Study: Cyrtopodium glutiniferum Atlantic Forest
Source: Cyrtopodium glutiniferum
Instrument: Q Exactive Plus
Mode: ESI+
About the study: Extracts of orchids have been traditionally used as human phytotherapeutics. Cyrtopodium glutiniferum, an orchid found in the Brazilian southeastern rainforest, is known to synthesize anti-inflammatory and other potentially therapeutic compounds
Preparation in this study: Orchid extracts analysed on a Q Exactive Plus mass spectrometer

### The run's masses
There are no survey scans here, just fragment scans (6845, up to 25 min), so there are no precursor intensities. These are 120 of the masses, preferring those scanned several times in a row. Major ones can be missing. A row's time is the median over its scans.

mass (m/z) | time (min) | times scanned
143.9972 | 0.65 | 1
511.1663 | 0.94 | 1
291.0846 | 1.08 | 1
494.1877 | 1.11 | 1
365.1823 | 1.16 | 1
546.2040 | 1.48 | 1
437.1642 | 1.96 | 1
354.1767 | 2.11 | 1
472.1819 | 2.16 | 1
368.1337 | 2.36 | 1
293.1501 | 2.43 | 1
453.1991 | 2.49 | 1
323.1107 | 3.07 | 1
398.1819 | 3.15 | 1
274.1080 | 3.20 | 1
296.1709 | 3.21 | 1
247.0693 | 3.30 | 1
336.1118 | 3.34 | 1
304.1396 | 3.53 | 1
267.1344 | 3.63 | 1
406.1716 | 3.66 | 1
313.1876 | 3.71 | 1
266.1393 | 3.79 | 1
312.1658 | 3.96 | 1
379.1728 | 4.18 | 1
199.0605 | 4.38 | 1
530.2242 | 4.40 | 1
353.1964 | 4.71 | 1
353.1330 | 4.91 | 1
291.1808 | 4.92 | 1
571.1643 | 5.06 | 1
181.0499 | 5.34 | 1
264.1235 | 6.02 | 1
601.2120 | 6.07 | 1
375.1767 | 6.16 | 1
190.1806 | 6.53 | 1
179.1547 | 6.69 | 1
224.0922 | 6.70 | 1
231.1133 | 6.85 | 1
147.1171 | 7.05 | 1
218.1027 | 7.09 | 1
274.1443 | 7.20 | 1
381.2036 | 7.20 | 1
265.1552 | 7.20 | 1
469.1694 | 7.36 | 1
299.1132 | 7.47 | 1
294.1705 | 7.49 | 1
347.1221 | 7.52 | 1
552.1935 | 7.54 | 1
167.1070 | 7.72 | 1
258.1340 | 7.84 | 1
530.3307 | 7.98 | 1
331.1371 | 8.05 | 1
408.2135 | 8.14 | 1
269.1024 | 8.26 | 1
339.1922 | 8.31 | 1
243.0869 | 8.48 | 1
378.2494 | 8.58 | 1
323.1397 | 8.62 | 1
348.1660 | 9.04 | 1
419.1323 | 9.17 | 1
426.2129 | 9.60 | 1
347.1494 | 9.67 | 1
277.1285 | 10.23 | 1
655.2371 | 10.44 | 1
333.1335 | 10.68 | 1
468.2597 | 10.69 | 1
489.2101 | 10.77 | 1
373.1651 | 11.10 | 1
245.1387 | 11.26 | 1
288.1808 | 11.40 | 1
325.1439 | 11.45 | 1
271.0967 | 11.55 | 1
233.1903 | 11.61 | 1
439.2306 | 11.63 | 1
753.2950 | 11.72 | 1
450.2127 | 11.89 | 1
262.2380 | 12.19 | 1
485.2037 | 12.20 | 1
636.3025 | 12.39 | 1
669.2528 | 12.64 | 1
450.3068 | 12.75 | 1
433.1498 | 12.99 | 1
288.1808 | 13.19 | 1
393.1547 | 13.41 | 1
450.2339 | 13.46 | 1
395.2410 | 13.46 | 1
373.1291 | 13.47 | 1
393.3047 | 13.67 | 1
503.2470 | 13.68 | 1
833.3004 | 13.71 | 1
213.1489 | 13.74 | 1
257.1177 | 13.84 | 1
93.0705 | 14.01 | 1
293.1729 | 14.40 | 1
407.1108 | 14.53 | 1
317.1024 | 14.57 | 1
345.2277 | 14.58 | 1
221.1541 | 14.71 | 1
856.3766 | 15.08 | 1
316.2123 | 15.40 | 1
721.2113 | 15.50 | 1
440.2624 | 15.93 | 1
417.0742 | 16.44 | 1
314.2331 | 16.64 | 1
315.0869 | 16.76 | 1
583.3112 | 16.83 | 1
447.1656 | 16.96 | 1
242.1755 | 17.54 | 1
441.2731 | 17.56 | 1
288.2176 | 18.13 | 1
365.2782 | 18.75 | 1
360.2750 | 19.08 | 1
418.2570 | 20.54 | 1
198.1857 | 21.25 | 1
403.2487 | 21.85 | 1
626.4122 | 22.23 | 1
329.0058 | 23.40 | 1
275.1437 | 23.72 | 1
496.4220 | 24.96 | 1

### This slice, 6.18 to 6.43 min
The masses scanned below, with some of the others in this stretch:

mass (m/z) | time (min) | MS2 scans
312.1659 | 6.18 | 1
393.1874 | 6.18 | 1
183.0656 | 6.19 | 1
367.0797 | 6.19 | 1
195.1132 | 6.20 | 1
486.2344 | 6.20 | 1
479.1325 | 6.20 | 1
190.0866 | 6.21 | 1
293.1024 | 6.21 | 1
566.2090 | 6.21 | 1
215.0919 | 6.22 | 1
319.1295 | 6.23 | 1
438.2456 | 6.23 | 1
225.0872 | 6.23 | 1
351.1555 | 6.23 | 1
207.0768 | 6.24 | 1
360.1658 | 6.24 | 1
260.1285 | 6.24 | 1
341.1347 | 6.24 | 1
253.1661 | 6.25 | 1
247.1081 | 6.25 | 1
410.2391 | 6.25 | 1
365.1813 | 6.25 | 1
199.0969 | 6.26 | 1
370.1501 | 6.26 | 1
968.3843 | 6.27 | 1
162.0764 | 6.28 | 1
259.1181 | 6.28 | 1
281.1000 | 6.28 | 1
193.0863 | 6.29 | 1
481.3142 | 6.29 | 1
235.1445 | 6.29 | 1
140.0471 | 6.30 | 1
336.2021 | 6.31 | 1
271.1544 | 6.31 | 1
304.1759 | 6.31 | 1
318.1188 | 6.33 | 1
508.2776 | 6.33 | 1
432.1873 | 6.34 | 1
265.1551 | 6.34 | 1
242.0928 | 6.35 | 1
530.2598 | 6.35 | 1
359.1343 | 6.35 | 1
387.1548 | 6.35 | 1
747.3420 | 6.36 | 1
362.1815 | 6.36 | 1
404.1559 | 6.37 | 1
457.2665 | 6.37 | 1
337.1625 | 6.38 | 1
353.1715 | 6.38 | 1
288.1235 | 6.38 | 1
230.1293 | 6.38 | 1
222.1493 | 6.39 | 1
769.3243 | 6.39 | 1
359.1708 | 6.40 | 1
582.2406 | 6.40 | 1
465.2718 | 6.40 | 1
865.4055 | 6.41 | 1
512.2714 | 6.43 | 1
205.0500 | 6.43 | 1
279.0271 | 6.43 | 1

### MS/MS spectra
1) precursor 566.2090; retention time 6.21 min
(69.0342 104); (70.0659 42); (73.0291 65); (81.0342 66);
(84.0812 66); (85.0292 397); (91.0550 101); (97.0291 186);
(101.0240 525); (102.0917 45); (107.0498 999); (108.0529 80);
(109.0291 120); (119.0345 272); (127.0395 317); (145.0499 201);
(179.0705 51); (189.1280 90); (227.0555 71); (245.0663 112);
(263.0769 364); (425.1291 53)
Composition C23H36NO15+; not identified further.
Peak assignments: 69.0342 C4H5O+ | 73.0291 C3H5O2+ | 81.0342 C5H5O+ | 85.0292 C4H5O2+ | 91.0550 C7H7+ | 97.0291 C5H5O2+ | 101.0240 C4H5O3+ | 107.0498 C7H7O+ | 109.0291 C6H5O2+ | 119.0345 C4H7O4+ | 127.0395 C6H7O3+ | 145.0499 C6H9O4+ | 179.0705 C10H11O3+ | 189.1280 C13H17O+ | 227.0555 C10H11O6+ | 245.0663 C10H13O7+ | 263.0769 C10H15O8+

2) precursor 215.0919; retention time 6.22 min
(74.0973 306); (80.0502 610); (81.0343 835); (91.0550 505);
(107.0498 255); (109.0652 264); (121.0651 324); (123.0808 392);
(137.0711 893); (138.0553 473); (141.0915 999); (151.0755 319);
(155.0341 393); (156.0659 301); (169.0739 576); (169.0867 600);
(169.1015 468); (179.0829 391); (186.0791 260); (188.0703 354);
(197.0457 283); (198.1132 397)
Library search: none. No formula scored well. Mass differences fit CH2O2 to 169.0867, CH2O2 + H2O to 151.0755, C2H2O3 to 141.0915. Fragments with one fitting formula: 156.0659 C7H10NO3+, 141.0915 C8H13O2+, 138.0553 C7H8NO2+, 123.0808 C8H11O+, 121.0651 C8H9O+, 109.0652 C7H9O+, 107.0498 C7H7O+, 91.0550 C7H7+, 81.0343 C5H5O+, 80.0502 C5H6N+. Possible markers: 91.0550 (benzyl or tropylium).

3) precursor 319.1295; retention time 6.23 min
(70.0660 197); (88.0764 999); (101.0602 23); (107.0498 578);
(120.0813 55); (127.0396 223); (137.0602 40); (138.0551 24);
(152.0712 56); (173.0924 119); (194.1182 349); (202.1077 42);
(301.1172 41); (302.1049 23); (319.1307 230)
Composition C16H19N2O5+; not identified further.
Peak assignments: 70.0660 C4H8N+ | 88.0764 C4H10NO+ | 107.0498 C7H7O+ | 120.0813 C8H10N+ loss of C8H9NO5 | 127.0396 C6H7O3+ loss of C10H12N2O2 | 137.0602 C8H9O2+ loss of C8H10N2O3 | 152.0712 C8H10NO2+ loss of C8H9NO3 | 173.0924 C7H13N2O3+ loss of C9H6O2 | 194.1182 C11H16NO2+ loss of C5H3NO3 | 319.1307 C16H19N2O5+ precursor

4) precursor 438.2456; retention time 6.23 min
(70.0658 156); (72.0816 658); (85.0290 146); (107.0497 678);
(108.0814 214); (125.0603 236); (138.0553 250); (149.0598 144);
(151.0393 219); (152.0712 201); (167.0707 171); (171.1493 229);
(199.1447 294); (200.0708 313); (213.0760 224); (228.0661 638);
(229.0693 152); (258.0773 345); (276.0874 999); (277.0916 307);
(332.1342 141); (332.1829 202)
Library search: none. No formula scored well. Fragments with one fitting formula: 152.0712 C8H10NO2+, 151.0393 C8H7O3+, 138.0553 C7H8NO2+, 125.0603 C7H9O2+, 108.0814 C7H10N+, 107.0497 C7H7O+, 85.0290 C4H5O2+, 72.0816 C4H10N+, 70.0658 C4H8N+. Possible markers: 70.0658 (proline immonium).

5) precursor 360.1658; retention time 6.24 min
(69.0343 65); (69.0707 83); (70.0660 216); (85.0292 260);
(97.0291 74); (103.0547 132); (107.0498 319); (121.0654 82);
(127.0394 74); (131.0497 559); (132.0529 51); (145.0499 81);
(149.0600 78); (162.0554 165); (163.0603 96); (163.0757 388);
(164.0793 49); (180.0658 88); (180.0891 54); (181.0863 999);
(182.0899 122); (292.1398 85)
Composition C16H26NO8+; not identified further.
Peak assignments: 69.0343 C4H5O+ | 69.0707 C5H9+ | 85.0292 C4H5O2+ | 97.0291 C5H5O2+ | 103.0547 C8H7+ | 107.0498 C7H7O+ | 121.0654 C8H9O+ | 127.0394 C6H7O3+ | 131.0497 C9H7O+ | 145.0499 C6H9O4+ | 149.0600 C9H9O2+ | 162.0554 C9H8NO2+ | 163.0603 C6H11O5+ loss of C10H15NO3 | 163.0757 C10H11O2+ loss of C6H15NO6 | 180.0658 C9H10NO3+ loss of C7H16O5 | 181.0863 C10H13O3+ loss of C6H13NO5 | 292.1398 C12H22NO7+ loss of C4H4O

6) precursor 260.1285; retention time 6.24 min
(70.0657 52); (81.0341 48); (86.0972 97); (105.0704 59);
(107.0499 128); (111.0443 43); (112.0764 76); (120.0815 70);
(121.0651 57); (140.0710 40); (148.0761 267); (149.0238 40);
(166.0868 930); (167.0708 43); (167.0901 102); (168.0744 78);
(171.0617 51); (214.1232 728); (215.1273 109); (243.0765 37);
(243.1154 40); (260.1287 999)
Likely formula C15H17NO3 ([M+H]+, ion C15H18NO3+).
Peak assignments: 70.0657 C4H8N+ loss of C11H10O3 | 81.0341 C5H5O+ loss of C10H13NO2 | 86.0972 C5H12N+ loss of C10H6O3 | 105.0704 C8H9+ loss of C7H9NO3 | 107.0499 C7H7O+ loss of C8H11NO2 | 111.0443 C6H7O2+ loss of C9H11NO | 112.0764 C6H10NO+ loss of C9H8O2 | 120.0815 C8H10N+ loss of C7H8O3 | 121.0651 C8H9O+ loss of C7H9NO2 | 140.0710 C7H10NO2+ loss of C8H8O | 148.0761 C9H10NO+ loss of C6H8O2 | 149.0238 C8H5O3+ loss of C7H13N | 166.0868 C9H12NO2+ loss of C6H6O | 167.0708 C9H11O3+ loss of C6H7N | 214.1232 C14H16NO+ loss of CH2O2 | 260.1287 C15H18NO3+ precursor

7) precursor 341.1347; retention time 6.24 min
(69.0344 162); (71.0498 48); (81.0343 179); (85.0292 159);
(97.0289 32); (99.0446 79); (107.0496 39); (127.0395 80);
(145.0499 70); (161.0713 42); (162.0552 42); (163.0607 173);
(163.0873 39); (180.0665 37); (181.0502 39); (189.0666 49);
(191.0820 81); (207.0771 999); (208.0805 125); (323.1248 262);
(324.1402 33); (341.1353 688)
Likely formula C15H20N2O7 ([M+H]+, ion C15H21N2O7+).
Peak assignments: 69.0344 C4H5O+ | 71.0498 C4H7O+ | 81.0343 C5H5O+ | 85.0292 C4H5O2+ | 99.0446 C5H7O2+ | 127.0395 C6H7O3+ | 145.0499 C6H9O4+ loss of C9H12N2O3 | 161.0713 C9H9N2O+ loss of C6H12O6 | 162.0552 C9H8NO2+ loss of C6H13NO5 | 163.0607 C6H11O5+ loss of C9H10N2O2 | 189.0666 C10H9N2O2+ loss of C5H12O5 | 191.0820 C10H11N2O2+ loss of C5H10O5 | 207.0771 C10H11N2O3+ loss of C5H10O4 | 323.1248 C15H19N2O6+ loss of H2O | 341.1353 C15H21N2O7+ precursor

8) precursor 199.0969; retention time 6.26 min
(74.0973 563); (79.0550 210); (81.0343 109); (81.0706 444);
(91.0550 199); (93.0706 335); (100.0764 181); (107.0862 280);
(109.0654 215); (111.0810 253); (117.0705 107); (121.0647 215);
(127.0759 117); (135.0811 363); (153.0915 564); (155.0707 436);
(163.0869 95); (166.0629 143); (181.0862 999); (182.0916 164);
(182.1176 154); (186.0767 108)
Likely formula C10H14O4 ([M+H]+, ion C10H15O4+).
Peak assignments: 79.0550 C6H7+ loss of C4H8O4 | 81.0343 C5H5O+ loss of C5H10O3 | 81.0706 C6H9+ loss of C4H6O4 | 91.0550 C7H7+ loss of C3H8O4 | 93.0706 C7H9+ loss of C3H6O4 | 107.0862 C8H11+ loss of C2H4O4 | 109.0654 C7H9O+ loss of C3H6O3 | 111.0810 C7H11O+ loss of C3H4O3 | 117.0705 C9H9+ | 121.0647 C8H9O+ loss of C2H6O3 | 127.0759 C7H11O2+ loss of C3H4O2 | 135.0811 C9H11O+ loss of CH2O2 + H2O | 153.0915 C9H13O2+ loss of CH2O2 | 155.0707 C8H11O3+ loss of C2H4O | 166.0629 C9H10O3+• | 181.0862 C10H13O3+ loss of H2O

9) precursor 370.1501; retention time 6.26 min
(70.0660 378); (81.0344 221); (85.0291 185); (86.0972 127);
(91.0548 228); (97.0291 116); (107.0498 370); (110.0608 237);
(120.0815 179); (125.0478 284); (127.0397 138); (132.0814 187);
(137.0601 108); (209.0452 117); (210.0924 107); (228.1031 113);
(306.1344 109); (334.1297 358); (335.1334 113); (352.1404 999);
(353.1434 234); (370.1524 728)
Likely formula C17H23NO8 ([M+H]+, ion C17H24NO8+).
Peak assignments: 70.0660 C4H8N+ | 81.0344 C5H5O+ | 85.0291 C4H5O2+ | 86.0972 C5H12N+ | 91.0548 C7H7+ | 97.0291 C5H5O2+ | 107.0498 C7H7O+ | 110.0608 C6H8NO+ | 120.0815 C8H10N+ | 125.0478 C6H7NO2+• | 127.0397 C6H7O3+ | 132.0814 C9H10N+ | 137.0601 C8H9O2+ | 209.0452 C10H9O5+ loss of C7H15NO3 | 210.0924 C14H12NO+ | 228.1031 C14H14NO2+ | 306.1344 C16H20NO5+ loss of CH2O2 + H2O | 334.1297 C17H20NO6+ loss of 2 H2O | 352.1404 C17H22NO7+ loss of H2O | 370.1524 C17H24NO8+ precursor

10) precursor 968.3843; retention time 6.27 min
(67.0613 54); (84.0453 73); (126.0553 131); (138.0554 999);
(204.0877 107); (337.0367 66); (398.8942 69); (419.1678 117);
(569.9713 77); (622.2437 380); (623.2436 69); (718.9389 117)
Tentative composition C38H66NO27+. Likely class: Organooxygen compounds.
Peak assignments: 84.0453 C4H6NO+ | 126.0553 C6H8NO2+ | 138.0554 C7H8NO2+ | 204.0877 C8H14NO5+ | 419.1678 C29H23O3+ | 623.2436 C23H43O19+

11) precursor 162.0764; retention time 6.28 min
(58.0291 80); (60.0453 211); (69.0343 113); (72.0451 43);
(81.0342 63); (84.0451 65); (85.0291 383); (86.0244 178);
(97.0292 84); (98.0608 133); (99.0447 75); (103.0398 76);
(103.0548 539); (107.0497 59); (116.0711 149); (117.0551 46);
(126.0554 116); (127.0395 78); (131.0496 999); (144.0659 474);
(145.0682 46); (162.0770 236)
Composition C6H12NO4+; not identified further.
Structure candidates, most likely first: 2-amino-3,4,5,6-tetrahydroxyhexanal, NC(C=O)C(O)C(O)C(O)CO as [M+H-H2O]+ 11% | Glucosamine, NC1C(O)OC(CO)C(O)C1O as [M+H-H2O]+ 5% | 3-amino-2,3-dideoxy-scyllo-inosose, NC1CC(=O)C(O)C(O)C1O as [M+H]+ 3% | something else 81%
Peak assignments: 58.0291 C2H4NO+ loss of C4H8O3 | 60.0453 C2H6NO+ loss of C4H6O3 | 69.0343 C4H5O+ loss of C2H7NO3 | 72.0451 C3H6NO+ loss of C3H6O3 | 81.0342 C5H5O+ | 84.0451 C4H6NO+ loss of C2H6O3 | 85.0291 C4H5O2+ loss of C2H7NO2 | 86.0244 C3H4NO2+ loss of C3H8O2 | 97.0292 C5H5O2+ | 98.0608 C5H8NO+ loss of CH2O2 + H2O | 99.0447 C5H7O2+ loss of CH5NO2 | 103.0398 C4H7O3+ loss of C2H5NO | 116.0711 C5H10NO2+ loss of CH2O2 | 117.0551 C5H9O3+ loss of CH3NO | 126.0554 C6H8NO2+ loss of 2 H2O | 127.0395 C6H7O3+ loss of H2O + NH3 | 144.0659 C6H10NO3+ loss of H2O | 162.0770 C6H12NO4+ precursor

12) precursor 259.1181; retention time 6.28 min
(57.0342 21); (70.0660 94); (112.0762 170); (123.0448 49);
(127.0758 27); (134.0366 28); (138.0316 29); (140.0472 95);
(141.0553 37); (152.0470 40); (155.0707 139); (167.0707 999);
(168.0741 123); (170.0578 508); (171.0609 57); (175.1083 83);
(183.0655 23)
Likely formula C12H18O6 ([M+H]+, ion C12H19O6+). Likely class: Benzene and substituted derivatives.
Peak assignments: 123.0448 C7H7O2+ loss of C5H12O4 | 155.0707 C8H11O3+ loss of C4H8O3 | 167.0707 C9H11O3+ loss of C3H8O3 | 170.0578 C8H10O4+•

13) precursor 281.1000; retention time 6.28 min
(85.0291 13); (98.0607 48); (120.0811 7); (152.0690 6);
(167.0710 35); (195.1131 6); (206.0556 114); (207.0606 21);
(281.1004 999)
Comes out with scan 12, and together they fit one molecule, C12H18O6, as [M+H]+ there and [M+Na]+ here. So this ion is probably C12H18NaO6+.
Structure candidates for C12H18O6 [M+Na]+, most likely first: 3-[4-(hydroxymethyl)-2,6-dimethoxyphenoxy]propane-1,2-diol, COc1cc(CO)cc(OC)c1OCC(O)CO 20% | 3-(3,4,5-trimethoxyphenoxy)propane-1,2-diol, COc1cc(OCC(O)CO)cc(OC)c1OC 12% | COc1cc(CO)cc(OC)c1OC(CO)CO (in silico) 6% | something else 62%
Peak assignments: 85.0291 C4H5O2+ loss of C8H13NaO4 | 167.0710 C9H11O3+ loss of C3H7NaO3 | 206.0556 C9H11NaO4+• | 281.1004 C12H18NaO6+ precursor

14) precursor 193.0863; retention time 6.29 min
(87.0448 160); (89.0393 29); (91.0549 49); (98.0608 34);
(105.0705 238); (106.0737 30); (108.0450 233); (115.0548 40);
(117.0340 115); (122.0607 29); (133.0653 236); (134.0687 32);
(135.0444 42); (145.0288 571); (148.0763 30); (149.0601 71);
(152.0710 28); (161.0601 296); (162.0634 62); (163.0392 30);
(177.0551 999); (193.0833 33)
Composition C11H13O3+; not identified further. Possibly formed in the source.
Peak assignments: 87.0448 C4H7O2+ loss of C7H6O | 91.0549 C7H7+ loss of C4H6O3 | 105.0705 C8H9+ loss of C3H4O3 | 115.0548 C9H7+ loss of C2H6O3 | 117.0340 C8H5O+ loss of C3H8O2 | 133.0653 C9H9O+ loss of C2H4O2 | 135.0444 C8H7O2+ loss of C3H6O | 145.0288 C9H5O2+ | 149.0601 C9H9O2+ loss of C2H4O | 161.0601 C10H9O2+ loss of CH4O | 177.0551 C10H9O3+ loss of CH4

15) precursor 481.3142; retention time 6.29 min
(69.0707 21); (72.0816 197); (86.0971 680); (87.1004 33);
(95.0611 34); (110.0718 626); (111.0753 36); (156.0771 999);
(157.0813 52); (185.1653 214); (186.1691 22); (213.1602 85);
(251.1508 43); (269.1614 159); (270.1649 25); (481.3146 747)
Likely formula C23H40N6O5 ([M+H]+, ion C23H41N6O5+). Likely class: Polypeptides.
Peak assignments: 72.0816 C4H10N+ | 86.0971 C5H12N+ | 110.0718 C5H8N3+ | 156.0771 C6H10N3O2+ | 185.1653 C10H21N2O+ | 213.1602 C11H21N2O2+ | 251.1508 C12H19N4O2+ | 269.1614 C12H21N4O3+ | 481.3146 C23H41N6O5+ precursor

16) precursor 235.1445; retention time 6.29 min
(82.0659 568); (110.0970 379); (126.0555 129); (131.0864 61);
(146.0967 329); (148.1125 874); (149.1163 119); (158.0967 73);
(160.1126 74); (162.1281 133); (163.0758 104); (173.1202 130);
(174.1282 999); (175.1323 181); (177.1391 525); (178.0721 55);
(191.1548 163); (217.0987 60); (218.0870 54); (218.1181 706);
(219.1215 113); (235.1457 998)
Likely formula C13H18N2O2 ([M+H]+, ion C13H19N2O2+).
Peak assignments: 82.0659 C5H8N+ loss of C8H11NO2 | 110.0970 C7H12N+ loss of C6H7NO2 | 126.0555 C6H8NO2+ loss of C7H11N | 131.0864 C10H11+ loss of C3H8N2O2 | 146.0967 C10H12N+ loss of C3H7NO2 | 148.1125 C10H14N+ loss of C3H5NO2 | 158.0967 C11H12N+ loss of C2H7NO2 | 160.1126 C11H14N+ loss of C2H5NO2 | 162.1281 C11H16N+ loss of C2H3NO2 | 163.0758 C10H11O2+ loss of C3H8N2 | 173.1202 C12H15N+• | 174.1282 C12H16N+ loss of CH3NO2 | 177.1391 C11H17N2+ loss of C2H2O2 | 191.1548 C12H19N2+ loss of CO2 | 218.1181 C13H16NO2+ loss of NH3 | 235.1457 C13H19N2O2+ precursor

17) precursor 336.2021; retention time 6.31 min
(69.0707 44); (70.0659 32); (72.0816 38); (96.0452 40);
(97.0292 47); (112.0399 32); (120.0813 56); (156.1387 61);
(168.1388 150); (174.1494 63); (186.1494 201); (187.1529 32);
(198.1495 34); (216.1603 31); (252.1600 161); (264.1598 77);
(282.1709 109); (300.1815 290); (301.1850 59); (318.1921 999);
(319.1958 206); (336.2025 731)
Likely formula C15H29NO7 ([M+H]+, ion C15H30NO7+).
Peak assignments: 69.0707 C5H9+ | 97.0292 C5H5O2+ | 120.0813 C8H10N+ | 156.1387 C9H18NO+ loss of C6H12O6 | 168.1388 C10H18NO+ loss of C5H12O6 | 174.1494 C9H20NO2+ loss of C6H10O5 | 186.1494 C10H20NO2+ loss of C5H10O5 | 252.1600 C14H22NO3+ | 282.1709 C15H24NO4+ loss of 3 H2O | 300.1815 C15H26NO5+ loss of 2 H2O | 318.1921 C15H28NO6+ loss of H2O | 336.2025 C15H30NO7+ precursor

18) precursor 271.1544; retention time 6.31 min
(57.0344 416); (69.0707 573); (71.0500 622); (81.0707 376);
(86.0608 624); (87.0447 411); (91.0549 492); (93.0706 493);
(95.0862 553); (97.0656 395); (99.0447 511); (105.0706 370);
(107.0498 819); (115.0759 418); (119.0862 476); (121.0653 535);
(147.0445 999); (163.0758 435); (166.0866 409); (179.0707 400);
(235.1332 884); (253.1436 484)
Likely formula C14H22O5 ([M+H]+, ion C14H23O5+).
Peak assignments: 57.0344 C3H5O+ | 69.0707 C5H9+ | 71.0500 C4H7O+ | 81.0707 C6H9+ loss of C8H14O5 | 87.0447 C4H7O2+ loss of C10H16O3 | 91.0549 C7H7+ loss of C7H16O5 | 93.0706 C7H9+ loss of C7H14O5 | 95.0862 C7H11+ loss of C7H12O5 | 97.0656 C6H9O+ loss of C8H14O4 | 99.0447 C5H7O2+ loss of C9H16O3 | 105.0706 C8H9+ loss of C6H14O5 | 107.0498 C7H7O+ loss of C7H16O4 | 115.0759 C6H11O2+ loss of C8H12O3 | 119.0862 C9H11+ loss of C5H12O5 | 121.0653 C8H9O+ loss of C6H14O4 | 147.0445 C9H7O2+ | 235.1332 C14H19O3+ loss of 2 H2O

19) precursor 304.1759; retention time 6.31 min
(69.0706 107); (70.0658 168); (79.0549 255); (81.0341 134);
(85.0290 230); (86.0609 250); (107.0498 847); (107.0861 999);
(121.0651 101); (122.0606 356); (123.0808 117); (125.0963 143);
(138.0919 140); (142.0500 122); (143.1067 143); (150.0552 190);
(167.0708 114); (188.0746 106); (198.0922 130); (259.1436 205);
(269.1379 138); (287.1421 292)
Composition C14H26NO6+; not identified further.
Peak assignments: 69.0706 C5H9+ | 79.0549 C6H7+ | 81.0341 C5H5O+ | 85.0290 C4H5O2+ | 107.0498 C7H7O+ | 107.0861 C8H11+ loss of C6H15NO6 | 121.0651 C8H9O+ | 123.0808 C8H11O+ loss of C6H15NO5 | 125.0963 C8H13O+ loss of C6H13NO5 | 143.1067 C8H15O2+ loss of C6H11NO4 | 150.0552 C8H8NO2+ | 167.0708 C9H11O3+

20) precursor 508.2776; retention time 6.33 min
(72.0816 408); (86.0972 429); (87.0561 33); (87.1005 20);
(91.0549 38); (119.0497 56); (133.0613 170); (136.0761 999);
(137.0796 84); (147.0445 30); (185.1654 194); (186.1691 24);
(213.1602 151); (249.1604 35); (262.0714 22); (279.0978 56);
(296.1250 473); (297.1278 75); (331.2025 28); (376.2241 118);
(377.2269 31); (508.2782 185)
Likely formula C24H37N5O7 ([M+H]+, ion C24H38N5O7+).
Peak assignments: 72.0816 C4H10N+ | 86.0972 C5H12N+ | 119.0497 C8H7O+ | 133.0613 C4H9N2O3+ | 136.0761 C8H10NO+ | 185.1654 C10H21N2O+ | 213.1602 C11H21N2O2+ | 296.1250 C13H18N3O5+ | 376.2241 C20H30N3O4+ loss of C4H8N2O3 | 508.2782 C24H38N5O7+ precursor

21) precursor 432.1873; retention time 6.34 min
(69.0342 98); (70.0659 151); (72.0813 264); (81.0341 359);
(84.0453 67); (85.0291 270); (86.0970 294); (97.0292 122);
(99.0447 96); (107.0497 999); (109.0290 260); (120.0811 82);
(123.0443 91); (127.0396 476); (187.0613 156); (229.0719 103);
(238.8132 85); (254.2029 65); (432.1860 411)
Composition C19H30NO10+; not identified further.
Peak assignments: 69.0342 C4H5O+ | 81.0341 C5H5O+ | 85.0291 C4H5O2+ | 97.0292 C5H5O2+ | 99.0447 C5H7O2+ | 107.0497 C7H7O+ | 109.0290 C6H5O2+ | 123.0443 C7H7O2+ | 127.0396 C6H7O3+ | 187.0613 C8H11O5+ | 229.0719 C10H13O6+ | 432.1860 C19H30NO10+ precursor

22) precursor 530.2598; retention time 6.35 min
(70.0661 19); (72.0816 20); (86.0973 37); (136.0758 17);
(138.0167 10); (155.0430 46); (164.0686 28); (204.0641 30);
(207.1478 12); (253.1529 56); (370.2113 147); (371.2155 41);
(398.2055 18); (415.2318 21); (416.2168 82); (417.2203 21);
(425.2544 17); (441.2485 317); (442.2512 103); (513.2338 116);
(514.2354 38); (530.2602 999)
Comes out with scan 20, and together they fit one molecule, C24H37N5O7, as [M+H]+ there and [M+Na]+ here. That would make the ion C24H37N5NaO7+.
Peak assignments: 70.0661 C4H8N+ | 72.0816 C4H10N+ | 86.0973 C5H12N+ | 136.0758 C8H10NO+ | 155.0430 C4H8N2NaO3+ | 164.0686 C7H11NNaO2+ | 204.0641 C9H11NNaO3+ | 398.2055 C17H28N5O6+ loss of C7H9NaO | 441.2485 C22H34N4NaO4+ loss of C2H3NO3 | 513.2338 C24H34N4NaO7+ loss of NH3 | 530.2602 C24H37N5NaO7+ precursor

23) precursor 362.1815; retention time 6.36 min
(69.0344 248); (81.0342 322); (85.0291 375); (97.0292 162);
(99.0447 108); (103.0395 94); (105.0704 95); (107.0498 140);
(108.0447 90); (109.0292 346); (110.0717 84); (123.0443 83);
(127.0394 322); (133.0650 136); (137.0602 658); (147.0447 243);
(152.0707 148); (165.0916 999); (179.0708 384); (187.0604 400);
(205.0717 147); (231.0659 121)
Likely formula C16H24O8 ([M+NH4]+, ion C16H28NO8+).
Peak assignments: 69.0344 C4H5O+ | 81.0342 C5H5O+ | 85.0291 C4H5O2+ | 97.0292 C5H5O2+ | 99.0447 C5H7O2+ | 103.0395 C4H7O3+ | 105.0704 C8H9+ | 107.0498 C7H7O+ | 109.0292 C6H5O2+ | 123.0443 C7H7O2+ | 127.0394 C6H7O3+ | 133.0650 C9H9O+ | 137.0602 C8H9O2+ | 147.0447 C9H7O2+ | 152.0707 C8H10NO2+ | 165.0916 C10H13O2+ loss of C6H15NO6 | 179.0708 C10H11O3+ | 187.0604 C8H11O5+ loss of C8H17NO3 | 205.0717 C8H13O6+ loss of C8H15NO2 | 231.0659 C13H11O4+

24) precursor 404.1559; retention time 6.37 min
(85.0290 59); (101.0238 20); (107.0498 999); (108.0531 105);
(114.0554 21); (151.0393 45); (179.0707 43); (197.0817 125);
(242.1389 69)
Tentative composition C17H26NO10+.
Peak assignments: 85.0290 C4H5O2+ | 107.0498 C7H7O+ | 151.0393 C8H7O3+ | 179.0707 C10H11O3+ | 197.0817 C10H13O4+

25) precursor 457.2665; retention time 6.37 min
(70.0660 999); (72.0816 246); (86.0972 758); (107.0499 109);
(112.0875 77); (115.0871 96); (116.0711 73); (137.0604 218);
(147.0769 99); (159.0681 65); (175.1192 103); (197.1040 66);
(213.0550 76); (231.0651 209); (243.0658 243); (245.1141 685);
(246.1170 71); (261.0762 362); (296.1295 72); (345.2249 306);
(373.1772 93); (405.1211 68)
Likely formula C21H36N4O7 ([M+H]+, ion C21H37N4O7+).
Peak assignments: 70.0660 C4H8N+ | 72.0816 C4H10N+ | 86.0972 C5H12N+ | 107.0499 C7H7O+ | 112.0875 C5H10N3+ | 115.0871 C5H11N2O+ | 116.0711 C5H10NO2+ | 137.0604 C8H9O2+ | 147.0769 C5H11N2O3+ | 159.0681 C8H7N4+ | 175.1192 C6H15N4O2+ | 213.0550 C13H9O3+ | 231.0651 C11H9N3O3+• | 243.0658 C14H11O4+ | 245.1141 C10H17N2O5+ | 296.1295 C18H18NO3+

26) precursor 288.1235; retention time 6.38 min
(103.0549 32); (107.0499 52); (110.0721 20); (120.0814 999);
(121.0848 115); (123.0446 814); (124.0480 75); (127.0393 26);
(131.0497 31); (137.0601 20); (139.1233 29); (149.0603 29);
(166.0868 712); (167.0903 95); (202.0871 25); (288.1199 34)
Likely formula C16H17NO4 ([M+H]+, ion C16H18NO4+). Likely class: Carboxylic acids and derivatives.
Peak assignments: 107.0499 C7H7O+ loss of C9H11NO3 | 120.0814 C8H10N+ loss of C8H8O4 | 123.0446 C7H7O2+ loss of C9H11NO2 | 166.0868 C9H12NO2+ loss of C7H6O2

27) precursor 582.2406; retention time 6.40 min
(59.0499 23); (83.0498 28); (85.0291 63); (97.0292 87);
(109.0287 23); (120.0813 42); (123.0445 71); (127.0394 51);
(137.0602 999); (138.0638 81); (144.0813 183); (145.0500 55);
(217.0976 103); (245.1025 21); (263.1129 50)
Tentative composition C24H40NO15+.
Peak assignments: 85.0291 C4H5O2+ | 97.0292 C5H5O2+ | 123.0445 C7H7O2+ | 127.0394 C6H7O3+ | 137.0602 C8H9O2+ | 145.0500 C6H9O4+

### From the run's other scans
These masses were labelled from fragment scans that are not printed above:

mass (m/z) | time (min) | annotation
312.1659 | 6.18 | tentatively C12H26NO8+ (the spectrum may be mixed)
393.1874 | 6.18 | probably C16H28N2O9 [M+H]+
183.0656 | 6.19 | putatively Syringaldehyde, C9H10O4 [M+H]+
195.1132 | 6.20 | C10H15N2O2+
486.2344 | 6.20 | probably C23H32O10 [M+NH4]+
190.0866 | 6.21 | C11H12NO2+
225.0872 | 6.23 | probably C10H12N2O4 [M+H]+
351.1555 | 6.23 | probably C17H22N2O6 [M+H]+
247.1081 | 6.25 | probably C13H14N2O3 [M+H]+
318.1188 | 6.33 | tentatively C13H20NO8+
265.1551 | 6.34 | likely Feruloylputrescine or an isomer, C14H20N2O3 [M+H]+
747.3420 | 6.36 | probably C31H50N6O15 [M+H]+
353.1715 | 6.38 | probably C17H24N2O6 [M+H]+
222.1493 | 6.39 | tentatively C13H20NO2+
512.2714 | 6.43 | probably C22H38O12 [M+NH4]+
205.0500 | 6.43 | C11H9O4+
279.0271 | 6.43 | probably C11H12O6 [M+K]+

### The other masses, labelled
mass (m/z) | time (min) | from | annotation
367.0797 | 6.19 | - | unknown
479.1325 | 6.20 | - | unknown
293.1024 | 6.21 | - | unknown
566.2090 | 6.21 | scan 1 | C23H36NO15+
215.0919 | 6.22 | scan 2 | unknown
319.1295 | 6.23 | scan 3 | C16H19N2O5+
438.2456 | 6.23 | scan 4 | unknown
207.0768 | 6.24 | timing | probably [M+H-H2O]+ of the molecule that gives 225.0872 (C10H12N2O4)
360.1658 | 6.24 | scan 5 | C16H26NO8+
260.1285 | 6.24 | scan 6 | probably C15H17NO3 [M+H]+
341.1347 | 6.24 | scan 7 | probably C15H20N2O7 [M+H]+
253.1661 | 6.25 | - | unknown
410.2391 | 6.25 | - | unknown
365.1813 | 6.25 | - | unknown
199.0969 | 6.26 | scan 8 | probably C10H14O4 [M+H]+
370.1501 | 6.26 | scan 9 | probably C17H23NO8 [M+H]+
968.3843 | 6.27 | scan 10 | tentatively C38H66NO27+
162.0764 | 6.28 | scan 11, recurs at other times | C6H12NO4+ (perhaps background, or a peak's tail)
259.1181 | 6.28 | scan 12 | probably C12H18O6 [M+H]+
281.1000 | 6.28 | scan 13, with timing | probably [M+Na]+ of the molecule that gives 259.1181 (C12H18O6)
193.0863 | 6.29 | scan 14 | C11H13O3+
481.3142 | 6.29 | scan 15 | probably C23H40N6O5 [M+H]+
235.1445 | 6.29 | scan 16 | probably C13H18N2O2 [M+H]+
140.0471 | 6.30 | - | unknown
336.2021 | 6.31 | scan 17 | probably C15H29NO7 [M+H]+
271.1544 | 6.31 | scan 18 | probably C14H22O5 [M+H]+
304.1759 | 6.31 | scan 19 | C14H26NO6+
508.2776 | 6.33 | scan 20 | probably C24H37N5O7 [M+H]+
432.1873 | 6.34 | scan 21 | C19H30NO10+
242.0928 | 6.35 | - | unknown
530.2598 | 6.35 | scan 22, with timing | probably [M+Na]+ of the molecule that gives 508.2776 (C24H37N5O7)
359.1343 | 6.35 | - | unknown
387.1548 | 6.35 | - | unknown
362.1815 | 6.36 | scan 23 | probably C16H24O8 [M+NH4]+
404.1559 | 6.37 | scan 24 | tentatively C17H26NO10+
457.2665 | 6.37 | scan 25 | probably C21H36N4O7 [M+H]+
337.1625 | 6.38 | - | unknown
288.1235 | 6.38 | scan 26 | probably C16H17NO4 [M+H]+
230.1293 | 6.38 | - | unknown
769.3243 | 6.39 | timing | probably [M+Na]+ of the molecule that gives 747.3420 (C31H50N6O15)
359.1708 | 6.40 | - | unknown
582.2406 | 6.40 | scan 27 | tentatively C24H40NO15+
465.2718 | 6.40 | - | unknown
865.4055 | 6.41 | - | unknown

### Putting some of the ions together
- At 6.23 min, 2 masses probably come from one molecule, C10H12N2O4: 225.0872 [M+H]+ and 207.0768 [M+H-H2O]+.
- At 6.28 min, 2 masses probably come from one molecule, C12H18O6: 259.1181 [M+H]+ and 281.1000 [M+Na]+.
- At 6.33 min, 2 masses probably come from one molecule, C24H37N5O7: 508.2776 [M+H]+ and 530.2598 [M+Na]+.
- At 6.36 min, 2 masses probably come from one molecule, C31H50N6O15: 747.3420 [M+H]+ and 769.3243 [M+Na]+.